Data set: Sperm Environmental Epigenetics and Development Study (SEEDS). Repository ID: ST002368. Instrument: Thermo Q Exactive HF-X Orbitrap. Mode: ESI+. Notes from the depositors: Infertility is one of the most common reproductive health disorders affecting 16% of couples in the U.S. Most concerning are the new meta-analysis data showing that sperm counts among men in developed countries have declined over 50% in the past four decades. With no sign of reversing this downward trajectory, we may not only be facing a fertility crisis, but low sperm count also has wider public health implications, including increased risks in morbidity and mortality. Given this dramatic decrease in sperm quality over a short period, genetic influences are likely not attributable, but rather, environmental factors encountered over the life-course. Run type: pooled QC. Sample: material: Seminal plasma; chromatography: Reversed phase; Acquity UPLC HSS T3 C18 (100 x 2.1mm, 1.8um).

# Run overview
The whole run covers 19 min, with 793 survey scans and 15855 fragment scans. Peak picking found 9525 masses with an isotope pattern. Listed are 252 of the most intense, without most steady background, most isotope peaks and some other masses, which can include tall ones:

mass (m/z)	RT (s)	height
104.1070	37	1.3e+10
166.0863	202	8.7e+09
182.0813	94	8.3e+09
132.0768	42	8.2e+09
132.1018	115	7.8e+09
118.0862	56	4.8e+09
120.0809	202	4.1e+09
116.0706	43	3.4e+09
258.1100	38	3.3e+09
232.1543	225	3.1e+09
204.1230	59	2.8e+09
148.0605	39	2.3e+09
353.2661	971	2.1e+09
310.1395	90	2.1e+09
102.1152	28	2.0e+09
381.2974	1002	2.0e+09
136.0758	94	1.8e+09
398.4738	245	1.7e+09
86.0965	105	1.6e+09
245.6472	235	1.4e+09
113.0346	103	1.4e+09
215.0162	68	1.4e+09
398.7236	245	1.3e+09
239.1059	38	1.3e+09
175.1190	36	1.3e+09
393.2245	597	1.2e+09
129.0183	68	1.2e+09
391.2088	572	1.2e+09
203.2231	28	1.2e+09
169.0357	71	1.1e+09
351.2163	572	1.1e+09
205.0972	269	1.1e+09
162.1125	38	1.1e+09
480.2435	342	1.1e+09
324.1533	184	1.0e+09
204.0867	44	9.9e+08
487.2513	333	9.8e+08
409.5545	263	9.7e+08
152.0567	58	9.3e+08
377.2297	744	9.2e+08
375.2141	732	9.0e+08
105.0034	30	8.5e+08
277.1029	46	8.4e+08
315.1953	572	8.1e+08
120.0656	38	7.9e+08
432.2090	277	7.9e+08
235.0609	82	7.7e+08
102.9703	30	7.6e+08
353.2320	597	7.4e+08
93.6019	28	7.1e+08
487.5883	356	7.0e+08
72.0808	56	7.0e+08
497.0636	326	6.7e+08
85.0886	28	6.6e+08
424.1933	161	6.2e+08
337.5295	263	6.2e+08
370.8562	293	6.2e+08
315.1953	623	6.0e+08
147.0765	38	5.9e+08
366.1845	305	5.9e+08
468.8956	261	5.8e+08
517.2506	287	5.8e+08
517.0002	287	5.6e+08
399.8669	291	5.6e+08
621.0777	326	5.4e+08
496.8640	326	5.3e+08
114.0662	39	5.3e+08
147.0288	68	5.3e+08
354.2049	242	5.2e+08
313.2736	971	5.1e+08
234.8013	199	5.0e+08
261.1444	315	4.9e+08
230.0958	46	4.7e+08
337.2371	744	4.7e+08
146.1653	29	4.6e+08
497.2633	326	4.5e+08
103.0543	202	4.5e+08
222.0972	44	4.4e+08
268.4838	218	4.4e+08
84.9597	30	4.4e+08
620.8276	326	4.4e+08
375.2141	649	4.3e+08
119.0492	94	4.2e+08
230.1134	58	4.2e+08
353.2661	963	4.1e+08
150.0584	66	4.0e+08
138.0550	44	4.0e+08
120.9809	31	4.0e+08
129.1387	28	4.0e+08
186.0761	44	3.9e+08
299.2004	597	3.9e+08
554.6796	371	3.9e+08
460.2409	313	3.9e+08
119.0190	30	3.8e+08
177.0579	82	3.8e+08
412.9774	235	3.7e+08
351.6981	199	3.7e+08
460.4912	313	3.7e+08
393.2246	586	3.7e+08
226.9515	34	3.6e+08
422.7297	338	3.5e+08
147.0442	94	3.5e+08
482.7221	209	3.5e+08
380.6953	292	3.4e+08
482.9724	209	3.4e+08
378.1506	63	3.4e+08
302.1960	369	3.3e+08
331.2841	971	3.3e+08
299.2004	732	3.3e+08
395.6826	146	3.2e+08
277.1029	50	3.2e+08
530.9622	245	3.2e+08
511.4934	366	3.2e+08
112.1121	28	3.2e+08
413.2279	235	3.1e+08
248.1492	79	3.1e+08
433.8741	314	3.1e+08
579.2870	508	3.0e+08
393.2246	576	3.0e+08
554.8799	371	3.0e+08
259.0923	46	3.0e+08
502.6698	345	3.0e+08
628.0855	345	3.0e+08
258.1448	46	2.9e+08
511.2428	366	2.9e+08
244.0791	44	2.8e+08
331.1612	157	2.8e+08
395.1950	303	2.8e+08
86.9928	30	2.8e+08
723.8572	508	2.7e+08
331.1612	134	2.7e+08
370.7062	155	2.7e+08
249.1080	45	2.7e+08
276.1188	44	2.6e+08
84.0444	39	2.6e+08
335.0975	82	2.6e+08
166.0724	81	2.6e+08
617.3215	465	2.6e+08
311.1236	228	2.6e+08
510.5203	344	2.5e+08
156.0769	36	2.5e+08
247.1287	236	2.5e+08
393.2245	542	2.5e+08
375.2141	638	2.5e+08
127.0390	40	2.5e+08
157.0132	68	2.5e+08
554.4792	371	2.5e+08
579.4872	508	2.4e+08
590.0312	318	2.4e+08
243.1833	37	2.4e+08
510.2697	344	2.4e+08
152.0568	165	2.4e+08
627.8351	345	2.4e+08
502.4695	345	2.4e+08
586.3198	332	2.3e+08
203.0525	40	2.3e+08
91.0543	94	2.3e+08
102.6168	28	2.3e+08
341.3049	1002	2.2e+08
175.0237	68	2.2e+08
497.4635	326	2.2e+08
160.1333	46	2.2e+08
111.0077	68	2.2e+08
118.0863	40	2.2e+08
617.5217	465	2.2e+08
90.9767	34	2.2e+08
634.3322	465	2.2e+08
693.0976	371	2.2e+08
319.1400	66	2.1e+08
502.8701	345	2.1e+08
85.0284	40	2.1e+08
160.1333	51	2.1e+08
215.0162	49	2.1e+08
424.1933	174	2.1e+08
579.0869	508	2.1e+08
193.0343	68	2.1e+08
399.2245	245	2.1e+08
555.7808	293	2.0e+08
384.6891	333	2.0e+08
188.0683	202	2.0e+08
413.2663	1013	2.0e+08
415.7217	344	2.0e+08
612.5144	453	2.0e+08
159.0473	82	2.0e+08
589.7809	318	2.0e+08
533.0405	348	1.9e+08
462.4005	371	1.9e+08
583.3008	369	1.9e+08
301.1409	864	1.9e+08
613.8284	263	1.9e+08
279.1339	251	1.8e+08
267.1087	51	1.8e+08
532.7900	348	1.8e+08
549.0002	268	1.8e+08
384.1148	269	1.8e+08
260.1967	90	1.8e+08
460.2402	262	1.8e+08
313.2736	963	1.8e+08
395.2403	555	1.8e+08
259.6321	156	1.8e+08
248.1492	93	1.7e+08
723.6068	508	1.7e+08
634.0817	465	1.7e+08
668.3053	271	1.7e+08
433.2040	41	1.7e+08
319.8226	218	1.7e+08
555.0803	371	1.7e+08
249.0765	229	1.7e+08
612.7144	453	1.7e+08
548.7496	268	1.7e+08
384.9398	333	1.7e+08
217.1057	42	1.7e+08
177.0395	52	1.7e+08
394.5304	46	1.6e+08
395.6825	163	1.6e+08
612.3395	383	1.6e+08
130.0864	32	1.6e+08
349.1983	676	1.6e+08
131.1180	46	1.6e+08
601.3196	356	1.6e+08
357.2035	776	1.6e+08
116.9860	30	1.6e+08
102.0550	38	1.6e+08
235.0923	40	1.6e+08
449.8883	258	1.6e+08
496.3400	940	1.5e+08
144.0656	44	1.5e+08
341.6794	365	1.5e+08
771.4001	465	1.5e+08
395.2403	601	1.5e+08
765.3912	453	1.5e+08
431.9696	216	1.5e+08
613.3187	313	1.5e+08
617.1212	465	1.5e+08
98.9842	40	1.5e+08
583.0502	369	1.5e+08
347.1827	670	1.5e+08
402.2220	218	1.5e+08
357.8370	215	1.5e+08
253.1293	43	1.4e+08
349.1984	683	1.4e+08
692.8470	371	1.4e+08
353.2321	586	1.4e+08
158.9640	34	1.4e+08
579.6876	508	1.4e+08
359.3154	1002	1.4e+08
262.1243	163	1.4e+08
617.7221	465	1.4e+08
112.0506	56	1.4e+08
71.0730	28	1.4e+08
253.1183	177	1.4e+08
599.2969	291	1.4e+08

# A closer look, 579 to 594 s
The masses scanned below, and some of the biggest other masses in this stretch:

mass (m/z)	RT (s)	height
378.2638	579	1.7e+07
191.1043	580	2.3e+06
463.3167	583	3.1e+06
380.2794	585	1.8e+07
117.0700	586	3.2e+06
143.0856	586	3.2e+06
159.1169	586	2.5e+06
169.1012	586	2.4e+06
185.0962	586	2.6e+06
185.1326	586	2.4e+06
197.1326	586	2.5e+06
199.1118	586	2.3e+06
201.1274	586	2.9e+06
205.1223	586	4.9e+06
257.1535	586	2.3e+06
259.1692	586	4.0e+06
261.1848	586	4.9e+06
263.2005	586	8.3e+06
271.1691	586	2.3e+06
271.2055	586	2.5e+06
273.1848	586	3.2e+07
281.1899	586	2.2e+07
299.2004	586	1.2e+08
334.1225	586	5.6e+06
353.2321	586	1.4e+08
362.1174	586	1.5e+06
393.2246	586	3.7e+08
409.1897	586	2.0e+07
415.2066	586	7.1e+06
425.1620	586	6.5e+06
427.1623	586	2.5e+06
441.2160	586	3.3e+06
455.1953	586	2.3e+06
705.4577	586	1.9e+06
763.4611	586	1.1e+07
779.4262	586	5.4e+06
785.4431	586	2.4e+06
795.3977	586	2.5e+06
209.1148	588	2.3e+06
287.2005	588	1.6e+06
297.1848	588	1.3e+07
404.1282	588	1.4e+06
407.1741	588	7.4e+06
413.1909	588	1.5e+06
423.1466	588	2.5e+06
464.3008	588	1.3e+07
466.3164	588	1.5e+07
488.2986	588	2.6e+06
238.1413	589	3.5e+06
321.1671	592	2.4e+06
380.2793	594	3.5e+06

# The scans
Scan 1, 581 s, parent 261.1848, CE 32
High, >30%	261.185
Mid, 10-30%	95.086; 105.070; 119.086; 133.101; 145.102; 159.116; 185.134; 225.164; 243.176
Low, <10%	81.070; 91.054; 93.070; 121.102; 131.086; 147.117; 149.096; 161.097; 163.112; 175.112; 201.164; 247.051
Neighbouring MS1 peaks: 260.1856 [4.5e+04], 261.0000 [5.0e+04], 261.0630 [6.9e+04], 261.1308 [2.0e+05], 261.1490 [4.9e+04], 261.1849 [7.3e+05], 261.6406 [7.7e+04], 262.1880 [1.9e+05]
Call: Composition C17H25O2+; not identified further. Confidence 0.99.
Annotated peaks:
- m/z 261.185 C17H25O2+ (precursor)
- m/z 225.164 C17H21+ (loss of 2 H2O)
- m/z 201.164 C15H21+ (loss of C2H4O2)
- m/z 175.112 C12H15O+ (loss of C5H10O)
- m/z 163.112 C11H15O+ (loss of C6H10O)
- m/z 161.097 C11H13O+ (loss of C6H12O)
- m/z 159.116 C12H15+ (loss of C5H10O2)
- m/z 149.096 C10H13O+ (loss of C7H12O)
- m/z 147.117 C11H15+ (loss of C6H10O2)
- m/z 145.102 C11H13+ (loss of C6H12O2)
- m/z 133.101 C10H13+ (loss of C7H12O2)
- m/z 131.086 C10H11+ (loss of C7H14O2)
- m/z 121.102 C9H13+ (loss of C8H12O2)
- m/z 119.086 C9H11+ (loss of C8H14O2)
- m/z 105.070 C8H9+ (loss of C9H16O2)
- m/z 95.086 C7H11+ (loss of C10H14O2)
- m/z 93.070 C7H9+ (loss of C10H16O2)
- m/z 91.054 C7H7+ (loss of C10H18O2)
- m/z 81.070 C6H9+ (loss of C11H16O2)

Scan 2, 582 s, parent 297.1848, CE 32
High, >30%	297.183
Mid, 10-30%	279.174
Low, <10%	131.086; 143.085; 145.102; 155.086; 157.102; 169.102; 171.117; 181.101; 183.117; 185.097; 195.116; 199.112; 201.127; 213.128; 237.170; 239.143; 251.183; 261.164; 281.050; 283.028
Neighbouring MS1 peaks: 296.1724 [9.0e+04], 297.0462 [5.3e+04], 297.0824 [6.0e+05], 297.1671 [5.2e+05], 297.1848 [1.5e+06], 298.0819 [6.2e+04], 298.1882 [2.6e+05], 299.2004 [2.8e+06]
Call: Neutral losses: H2O to 279.174, 2 H2O to 261.164. Low-mass fragments fit 171.117 C13H15+, 169.102 C13H13+, 157.102 C12H13+, 155.086 C12H11+, 145.102 C11H13+, 143.085 C11H11+, 131.086 C10H11+.

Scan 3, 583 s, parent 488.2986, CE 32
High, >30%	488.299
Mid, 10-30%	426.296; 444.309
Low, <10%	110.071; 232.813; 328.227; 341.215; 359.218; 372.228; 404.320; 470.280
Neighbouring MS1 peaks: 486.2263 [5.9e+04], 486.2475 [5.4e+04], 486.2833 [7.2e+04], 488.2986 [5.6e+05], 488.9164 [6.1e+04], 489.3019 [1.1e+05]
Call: Likely formula C26H43NO6 ([M+Na]+, ion C26H43NNaO6+).

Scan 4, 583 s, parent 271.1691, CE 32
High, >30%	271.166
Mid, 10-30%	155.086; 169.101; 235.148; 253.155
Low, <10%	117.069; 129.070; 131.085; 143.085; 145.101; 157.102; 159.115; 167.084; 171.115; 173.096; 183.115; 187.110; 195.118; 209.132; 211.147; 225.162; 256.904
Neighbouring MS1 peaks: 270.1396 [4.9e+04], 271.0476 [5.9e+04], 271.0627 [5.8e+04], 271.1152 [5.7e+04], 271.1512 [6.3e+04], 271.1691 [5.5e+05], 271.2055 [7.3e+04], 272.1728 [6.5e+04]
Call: Neutral losses: 2 H2O to 235.148, C2H4O2 to 211.147. Low-mass fragments fit 169.101 C13H13+, 157.102 C12H13+, 155.086 C12H11+, 145.101 C11H13+, 143.085 C11H11+, 131.085 C10H11+, 129.070 C10H9+.

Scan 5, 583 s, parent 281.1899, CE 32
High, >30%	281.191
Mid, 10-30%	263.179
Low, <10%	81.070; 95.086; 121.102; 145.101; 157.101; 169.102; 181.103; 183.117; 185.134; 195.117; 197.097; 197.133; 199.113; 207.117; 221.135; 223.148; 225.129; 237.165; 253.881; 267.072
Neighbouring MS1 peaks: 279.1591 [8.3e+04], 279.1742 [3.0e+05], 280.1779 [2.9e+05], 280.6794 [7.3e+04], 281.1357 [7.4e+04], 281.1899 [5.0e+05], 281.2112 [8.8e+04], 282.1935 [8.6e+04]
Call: Ion formula probably C20H25O+. Confidence 0.79.
Annotated peaks:
- m/z 281.191 C20H25O+ (precursor)
- m/z 263.179 C20H23+ (loss of H2O)
- m/z 223.148 C17H19+ (loss of C3H6O)
- m/z 207.117 C16H15+ (loss of C4H10O)
- m/z 197.133 C15H17+ (loss of C5H8O)
- m/z 197.097 C14H13O+ (loss of C6H12)
- m/z 195.117 C15H15+ (loss of C5H10O)
- m/z 185.134 C14H17+ (loss of C6H8O)
- m/z 183.117 C14H15+ (loss of C6H10O)
- m/z 169.102 C13H13+ (loss of C7H12O)
- m/z 157.101 C12H13+ (loss of C8H12O)
- m/z 145.101 C11H13+ (loss of C9H12O)
- m/z 121.102 C9H13+ (loss of C11H12O)
- m/z 95.086 C7H11+ (loss of C13H14O)
- m/z 81.070 C6H9+

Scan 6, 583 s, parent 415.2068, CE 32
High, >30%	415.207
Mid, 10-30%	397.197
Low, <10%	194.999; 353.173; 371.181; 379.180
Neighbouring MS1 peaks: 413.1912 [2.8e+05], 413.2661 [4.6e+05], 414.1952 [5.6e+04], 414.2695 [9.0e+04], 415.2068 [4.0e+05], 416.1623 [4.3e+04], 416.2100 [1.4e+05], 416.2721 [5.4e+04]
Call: Neutral losses: H2O to 397.197.

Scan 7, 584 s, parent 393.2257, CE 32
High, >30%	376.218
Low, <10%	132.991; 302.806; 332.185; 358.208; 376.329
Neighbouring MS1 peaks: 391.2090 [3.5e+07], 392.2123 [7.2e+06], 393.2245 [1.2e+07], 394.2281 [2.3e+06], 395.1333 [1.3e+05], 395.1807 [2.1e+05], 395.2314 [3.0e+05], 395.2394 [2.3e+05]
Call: Composition C20H34NaO6+; not identified further. A better scan would help confirm this. Much of the strong signal is not assigned to this ion.

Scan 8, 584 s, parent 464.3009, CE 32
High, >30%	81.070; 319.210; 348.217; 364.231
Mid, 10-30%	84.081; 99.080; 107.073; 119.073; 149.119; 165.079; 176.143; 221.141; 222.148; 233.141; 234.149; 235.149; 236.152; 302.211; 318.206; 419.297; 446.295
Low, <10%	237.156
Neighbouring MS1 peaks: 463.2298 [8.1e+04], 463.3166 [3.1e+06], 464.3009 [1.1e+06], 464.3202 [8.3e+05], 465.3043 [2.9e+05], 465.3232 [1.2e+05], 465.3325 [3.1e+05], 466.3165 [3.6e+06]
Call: Low-mass fragments fit 99.080 C6H11O+, 84.081 C5H10N+, 81.070 C6H9+.

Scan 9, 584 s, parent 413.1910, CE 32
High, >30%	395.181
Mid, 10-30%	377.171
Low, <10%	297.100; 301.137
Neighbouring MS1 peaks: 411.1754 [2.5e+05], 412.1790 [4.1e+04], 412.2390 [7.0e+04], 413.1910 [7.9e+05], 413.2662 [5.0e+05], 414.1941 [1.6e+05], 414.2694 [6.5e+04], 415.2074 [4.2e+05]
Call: Neutral losses: H2O to 395.181, 2 H2O to 377.171.

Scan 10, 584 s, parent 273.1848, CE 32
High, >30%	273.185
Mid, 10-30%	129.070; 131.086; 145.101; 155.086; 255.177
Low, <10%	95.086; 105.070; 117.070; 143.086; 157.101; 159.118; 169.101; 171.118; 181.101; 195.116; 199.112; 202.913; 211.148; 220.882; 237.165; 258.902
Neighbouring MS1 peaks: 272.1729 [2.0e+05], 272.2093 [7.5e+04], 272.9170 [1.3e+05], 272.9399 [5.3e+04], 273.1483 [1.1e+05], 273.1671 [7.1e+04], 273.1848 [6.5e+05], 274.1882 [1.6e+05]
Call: Composition C18H25O2+; not identified further. Confidence 1.00.
Annotated peaks:
- m/z 273.185 C18H25O2+ (precursor)
- m/z 211.148 C16H19+ (loss of C2H6O2)
- m/z 199.112 C14H15O+ (loss of C4H10O)
- m/z 195.116 C15H15+
- m/z 171.118 C13H15+ (loss of C5H10O2)
- m/z 169.101 C13H13+ (loss of C5H12O2)
- m/z 159.118 C12H15+ (loss of C6H10O2)
- m/z 157.101 C12H13+ (loss of C6H12O2)
- m/z 155.086 C12H11+ (loss of C6H14O2)
- m/z 145.101 C11H13+ (loss of C7H12O2)
- m/z 143.086 C11H11+ (loss of C7H14O2)
- m/z 131.086 C10H11+ (loss of C8H14O2)
- m/z 129.070 C10H9+ (loss of C8H16O2)
- m/z 117.070 C9H9+ (loss of C9H16O2)
- m/z 105.070 C8H9+ (loss of C10H16O2)
- m/z 95.086 C7H11+ (loss of C11H14O2)

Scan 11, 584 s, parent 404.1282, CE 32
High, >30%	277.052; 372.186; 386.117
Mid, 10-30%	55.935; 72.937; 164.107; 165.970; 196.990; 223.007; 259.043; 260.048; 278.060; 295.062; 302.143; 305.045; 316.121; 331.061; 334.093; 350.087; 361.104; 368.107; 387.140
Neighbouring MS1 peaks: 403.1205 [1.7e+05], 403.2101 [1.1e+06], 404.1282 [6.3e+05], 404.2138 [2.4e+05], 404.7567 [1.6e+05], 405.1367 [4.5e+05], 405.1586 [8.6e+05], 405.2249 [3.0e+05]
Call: Reads as iron adduct ion (FeC17H31NO4Cl+). Confidence 0.81.

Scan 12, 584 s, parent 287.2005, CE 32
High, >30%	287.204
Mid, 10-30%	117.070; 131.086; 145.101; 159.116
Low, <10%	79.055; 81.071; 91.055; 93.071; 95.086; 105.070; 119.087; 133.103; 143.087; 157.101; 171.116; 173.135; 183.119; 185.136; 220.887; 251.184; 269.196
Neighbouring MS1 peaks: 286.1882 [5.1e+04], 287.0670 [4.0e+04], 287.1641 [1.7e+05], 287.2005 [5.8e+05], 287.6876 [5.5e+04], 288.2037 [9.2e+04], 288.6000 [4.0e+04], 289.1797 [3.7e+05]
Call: Low-mass fragments fit 157.101 C12H13+, 145.101 C11H13+, 117.070 C9H9+, 105.070 C8H9+, 95.086 C7H11+, 91.055 C7H7+, 79.055 C6H7+.

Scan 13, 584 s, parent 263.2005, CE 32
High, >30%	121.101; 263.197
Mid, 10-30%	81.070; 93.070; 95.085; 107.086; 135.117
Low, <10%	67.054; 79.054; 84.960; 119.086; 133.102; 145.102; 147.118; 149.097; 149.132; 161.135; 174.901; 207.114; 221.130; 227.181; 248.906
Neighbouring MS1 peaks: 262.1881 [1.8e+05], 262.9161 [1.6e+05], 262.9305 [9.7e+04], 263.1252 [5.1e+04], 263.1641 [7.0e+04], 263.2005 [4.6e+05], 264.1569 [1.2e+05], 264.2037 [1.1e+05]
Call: Ranked ion formulas (unconfirmed): C17H27O2+ 0.84. If C17H27O2+: fragment formulas: 149.132 C11H17+, 149.097 C10H13O+, 145.102 C11H13+, 135.117 C10H15+, 121.101 C9H13+, 119.086 C9H11+, 107.086 C8H11+, 95.085 C7H11+, 93.070 C7H9+, 81.070 C6H9+, 79.054 C6H7+, 67.054 C5H7+. The spectrum may be mixed.

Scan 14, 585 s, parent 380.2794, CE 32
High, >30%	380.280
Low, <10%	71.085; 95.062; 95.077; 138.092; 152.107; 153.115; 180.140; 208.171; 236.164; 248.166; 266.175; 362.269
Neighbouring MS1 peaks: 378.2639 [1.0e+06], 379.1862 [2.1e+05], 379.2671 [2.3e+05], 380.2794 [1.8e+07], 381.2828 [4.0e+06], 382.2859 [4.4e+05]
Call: Composition C22H38NO4+; not identified further. Confidence 0.99.
Annotated peaks:
- m/z 380.280 C22H38NO4+ (precursor)
- m/z 362.269 C22H36NO3+ (loss of H2O)
- m/z 266.175 C15H24NO3+ (loss of C7H14O)
- m/z 236.164 C14H22NO2+ (loss of C8H16O2)
- m/z 208.171 C13H22NO+ (loss of C9H16O3)
- m/z 152.107 C9H14NO+
- m/z 138.092 C8H12NO+
- m/z 71.085 C5H11+

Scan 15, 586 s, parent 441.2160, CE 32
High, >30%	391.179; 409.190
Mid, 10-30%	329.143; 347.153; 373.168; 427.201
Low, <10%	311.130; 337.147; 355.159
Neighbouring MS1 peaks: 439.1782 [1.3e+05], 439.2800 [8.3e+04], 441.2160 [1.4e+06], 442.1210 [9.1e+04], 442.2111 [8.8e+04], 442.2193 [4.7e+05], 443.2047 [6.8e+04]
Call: Ranked ion formulas (unconfirmed): C20H33N4O5S+ 0.08. Neutral losses: CH4O to 409.190.

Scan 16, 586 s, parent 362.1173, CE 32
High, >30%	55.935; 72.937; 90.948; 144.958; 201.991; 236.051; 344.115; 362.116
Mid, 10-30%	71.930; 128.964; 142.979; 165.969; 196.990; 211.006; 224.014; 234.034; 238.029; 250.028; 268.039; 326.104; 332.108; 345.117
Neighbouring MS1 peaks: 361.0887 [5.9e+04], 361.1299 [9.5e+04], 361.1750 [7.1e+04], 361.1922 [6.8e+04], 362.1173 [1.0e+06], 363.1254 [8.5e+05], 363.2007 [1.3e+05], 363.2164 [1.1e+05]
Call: Reads as iron adduct ion (FeC18H26O4+). Confidence 0.87.

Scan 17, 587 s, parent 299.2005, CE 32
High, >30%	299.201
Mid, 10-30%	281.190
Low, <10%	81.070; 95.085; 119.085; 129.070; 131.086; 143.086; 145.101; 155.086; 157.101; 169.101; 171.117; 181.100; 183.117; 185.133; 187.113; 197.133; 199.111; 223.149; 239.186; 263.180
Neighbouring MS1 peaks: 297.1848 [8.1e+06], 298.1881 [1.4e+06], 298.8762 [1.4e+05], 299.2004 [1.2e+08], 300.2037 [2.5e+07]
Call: Composition C20H27O2+; not identified further. Confidence 1.00.
Annotated peaks:
- m/z 299.201 C20H27O2+ (precursor)
- m/z 281.190 C20H25O+ (loss of H2O)
- m/z 263.180 C20H23+ (loss of 2 H2O)
- m/z 223.149 C17H19+ (loss of C3H8O2)
- m/z 199.111 C14H15O+ (loss of C6H12O)
- m/z 197.133 C15H17+ (loss of C5H10O2)
- m/z 185.133 C14H17+ (loss of C6H10O2)
- m/z 183.117 C14H15+ (loss of C6H12O2)
- m/z 171.117 C13H15+ (loss of C7H12O2)
- m/z 169.101 C13H13+ (loss of C7H14O2)
- m/z 157.101 C12H13+ (loss of C8H14O2)
- m/z 155.086 C12H11+ (loss of C8H16O2)
- m/z 145.101 C11H13+ (loss of C9H14O2)
- m/z 143.086 C11H11+ (loss of C9H16O2)
- m/z 131.086 C10H11+ (loss of C10H16O2)
- m/z 129.070 C10H9+ (loss of C10H18O2)
- m/z 119.085 C9H11+ (loss of C11H16O2)
- m/z 95.085 C7H11+
- m/z 81.070 C6H9+

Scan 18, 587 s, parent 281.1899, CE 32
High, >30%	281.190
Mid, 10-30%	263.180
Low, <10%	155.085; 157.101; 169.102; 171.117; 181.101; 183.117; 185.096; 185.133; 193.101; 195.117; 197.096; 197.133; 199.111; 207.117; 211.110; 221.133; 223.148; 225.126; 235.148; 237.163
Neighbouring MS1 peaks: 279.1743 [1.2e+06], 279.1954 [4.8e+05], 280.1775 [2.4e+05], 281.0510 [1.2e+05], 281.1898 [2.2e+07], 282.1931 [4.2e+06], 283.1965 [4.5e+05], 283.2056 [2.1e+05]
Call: Composition C20H25O+; not identified further. Confidence 0.99.
Annotated peaks:
- m/z 281.190 C20H25O+ (precursor)
- m/z 263.180 C20H23+ (loss of H2O)
- m/z 237.163 C18H21+ (loss of C2H4O)
- m/z 235.148 C18H19+ (loss of C2H6O)
- m/z 223.148 C17H19+ (loss of C3H6O)
- m/z 221.133 C17H17+ (loss of C3H8O)
- m/z 207.117 C16H15+ (loss of C4H10O)
- m/z 199.111 C14H15O+ (loss of C6H10)
- m/z 197.133 C15H17+ (loss of C5H8O)
- m/z 197.096 C14H13O+ (loss of C6H12)
- m/z 195.117 C15H15+ (loss of C5H10O)
- m/z 193.101 C15H13+ (loss of C5H12O)
- m/z 185.133 C14H17+ (loss of C6H8O)
- m/z 185.096 C13H13O+ (loss of C7H12)
- m/z 183.117 C14H15+ (loss of C6H10O)
- m/z 181.101 C14H13+ (loss of C6H12O)
- m/z 171.117 C13H15+ (loss of C7H10O)
- m/z 169.102 C13H13+ (loss of C7H12O)
- m/z 157.101 C12H13+ (loss of C8H12O)
- m/z 155.085 C12H11+ (loss of C8H14O)

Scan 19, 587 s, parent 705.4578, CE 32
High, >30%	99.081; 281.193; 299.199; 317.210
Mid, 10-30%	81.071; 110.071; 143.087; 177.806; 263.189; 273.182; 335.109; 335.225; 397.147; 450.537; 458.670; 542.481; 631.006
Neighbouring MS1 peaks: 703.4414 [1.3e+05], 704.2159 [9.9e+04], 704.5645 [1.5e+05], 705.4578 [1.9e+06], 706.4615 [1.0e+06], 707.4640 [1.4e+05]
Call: Ion formula probably C40H65O10+.

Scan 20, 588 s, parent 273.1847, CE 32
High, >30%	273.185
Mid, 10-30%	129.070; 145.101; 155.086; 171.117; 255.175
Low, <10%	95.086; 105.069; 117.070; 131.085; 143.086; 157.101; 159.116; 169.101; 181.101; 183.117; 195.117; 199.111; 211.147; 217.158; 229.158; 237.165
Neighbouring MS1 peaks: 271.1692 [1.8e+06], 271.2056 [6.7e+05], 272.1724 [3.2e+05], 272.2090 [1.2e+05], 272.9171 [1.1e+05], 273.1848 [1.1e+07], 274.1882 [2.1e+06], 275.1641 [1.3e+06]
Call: Composition C18H25O2+; not identified further. Confidence 1.00.
Annotated peaks:
- m/z 273.185 C18H25O2+ (precursor)
- m/z 255.175 C18H23O+ (loss of H2O)
- m/z 229.158 C16H21O+ (loss of C2H4O)
- m/z 217.158 C15H21O+ (loss of C3H4O)
- m/z 211.147 C16H19+ (loss of C2H6O2)
- m/z 199.111 C14H15O+ (loss of C4H10O)
- m/z 195.117 C15H15+
- m/z 183.117 C14H15+ (loss of C4H10O2)
- m/z 171.117 C13H15+ (loss of C5H10O2)
- m/z 169.101 C13H13+ (loss of C5H12O2)
- m/z 157.101 C12H13+ (loss of C6H12O2)
- m/z 155.086 C12H11+ (loss of C6H14O2)
- m/z 145.101 C11H13+ (loss of C7H12O2)
- m/z 143.086 C11H11+ (loss of C7H14O2)
- m/z 131.085 C10H11+ (loss of C8H14O2)
- m/z 129.070 C10H9+ (loss of C8H16O2)
- m/z 117.070 C9H9+ (loss of C9H16O2)
- m/z 105.069 C8H9+ (loss of C10H16O2)
- m/z 95.086 C7H11+ (loss of C11H14O2)

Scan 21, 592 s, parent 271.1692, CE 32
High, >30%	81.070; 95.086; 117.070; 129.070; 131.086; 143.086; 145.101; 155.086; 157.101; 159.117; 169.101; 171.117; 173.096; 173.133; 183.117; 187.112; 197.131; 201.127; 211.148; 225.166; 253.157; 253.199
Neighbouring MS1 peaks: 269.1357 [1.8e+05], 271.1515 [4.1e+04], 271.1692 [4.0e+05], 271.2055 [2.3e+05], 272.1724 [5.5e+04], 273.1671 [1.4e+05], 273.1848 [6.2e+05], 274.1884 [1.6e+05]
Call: Composition C18H23O2+; not identified further. Confidence 0.99.
Annotated peaks:
- m/z 211.148 C16H19+ (loss of C2H4O2)
- m/z 201.127 C14H17O+ (loss of C4H6O)
- m/z 187.112 C13H15O+ (loss of C5H8O)
- m/z 183.117 C14H15+ (loss of C4H8O2)
- m/z 173.133 C13H17+ (loss of C5H6O2)
- m/z 173.096 C12H13O+ (loss of C6H10O)
- m/z 171.117 C13H15+ (loss of C5H8O2)
- m/z 169.101 C13H13+ (loss of C5H10O2)
- m/z 159.117 C12H15+ (loss of C6H8O2)
- m/z 157.101 C12H13+ (loss of C6H10O2)
- m/z 155.086 C12H11+ (loss of C6H12O2)
- m/z 145.101 C11H13+ (loss of C7H10O2)
- m/z 143.086 C11H11+ (loss of C7H12O2)
- m/z 131.086 C10H11+ (loss of C8H12O2)
- m/z 129.070 C10H9+ (loss of C8H14O2)
- m/z 117.070 C9H9+ (loss of C9H14O2)
- m/z 95.086 C7H11+ (loss of C11H12O2)
- m/z 81.070 C6H9+ (loss of C12H14O2)

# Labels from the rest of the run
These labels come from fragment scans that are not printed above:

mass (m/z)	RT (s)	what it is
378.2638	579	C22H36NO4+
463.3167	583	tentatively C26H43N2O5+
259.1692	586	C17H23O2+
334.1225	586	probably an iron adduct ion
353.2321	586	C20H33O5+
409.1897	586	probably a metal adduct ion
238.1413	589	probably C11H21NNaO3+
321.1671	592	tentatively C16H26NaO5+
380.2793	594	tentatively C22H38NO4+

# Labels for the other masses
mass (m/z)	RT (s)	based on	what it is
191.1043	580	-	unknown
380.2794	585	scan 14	C22H38NO4+
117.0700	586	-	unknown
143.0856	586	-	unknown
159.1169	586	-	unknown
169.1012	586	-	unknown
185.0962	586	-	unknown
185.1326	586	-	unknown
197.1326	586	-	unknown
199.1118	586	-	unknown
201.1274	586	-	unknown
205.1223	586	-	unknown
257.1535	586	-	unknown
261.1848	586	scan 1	C17H25O2+
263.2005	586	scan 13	unknown
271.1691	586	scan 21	C18H23O2+
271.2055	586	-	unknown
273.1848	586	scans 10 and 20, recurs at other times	C18H25O2+ (perhaps background, or a peak's tail)
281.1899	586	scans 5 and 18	tentatively C20H25O+
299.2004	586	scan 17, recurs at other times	C20H27O2+ (perhaps background, or a peak's tail)
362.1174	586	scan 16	probably an iron adduct ion
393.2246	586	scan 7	probably C20H34NaO6+ (the spectrum may be mixed), which with 415.2066 and 763.4611 fits [M+Na]+ of C20H34O6
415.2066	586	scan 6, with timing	probably [M+2Na-H]+ of the molecule that gives 393.2246 (C20H34O6)
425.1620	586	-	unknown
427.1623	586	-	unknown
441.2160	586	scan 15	unknown
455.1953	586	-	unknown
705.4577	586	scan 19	tentatively C40H65O10+
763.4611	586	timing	probably [2M+Na]+ of the molecule that gives 393.2246 (C20H34O6)
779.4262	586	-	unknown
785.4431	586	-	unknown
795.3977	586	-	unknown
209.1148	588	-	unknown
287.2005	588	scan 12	unknown
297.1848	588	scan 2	unknown
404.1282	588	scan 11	probably an iron adduct ion
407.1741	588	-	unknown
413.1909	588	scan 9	unknown
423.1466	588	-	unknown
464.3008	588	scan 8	unknown
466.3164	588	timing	probably [M+H]+ of the molecule that gives 488.2986 (C26H43NO6)
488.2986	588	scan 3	probably C26H43NO6 [M+Na]+

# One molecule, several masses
- At 586 s, 3 masses probably come from one molecule, C20H34O6: 393.2246 [M+Na]+, 415.2066 [M+2Na-H]+ and 763.4611 [2M+Na]+.
- At 588 s, 2 masses probably come from one molecule, C26H43NO6: 488.2986 [M+Na]+ and 466.3164 [M+H]+.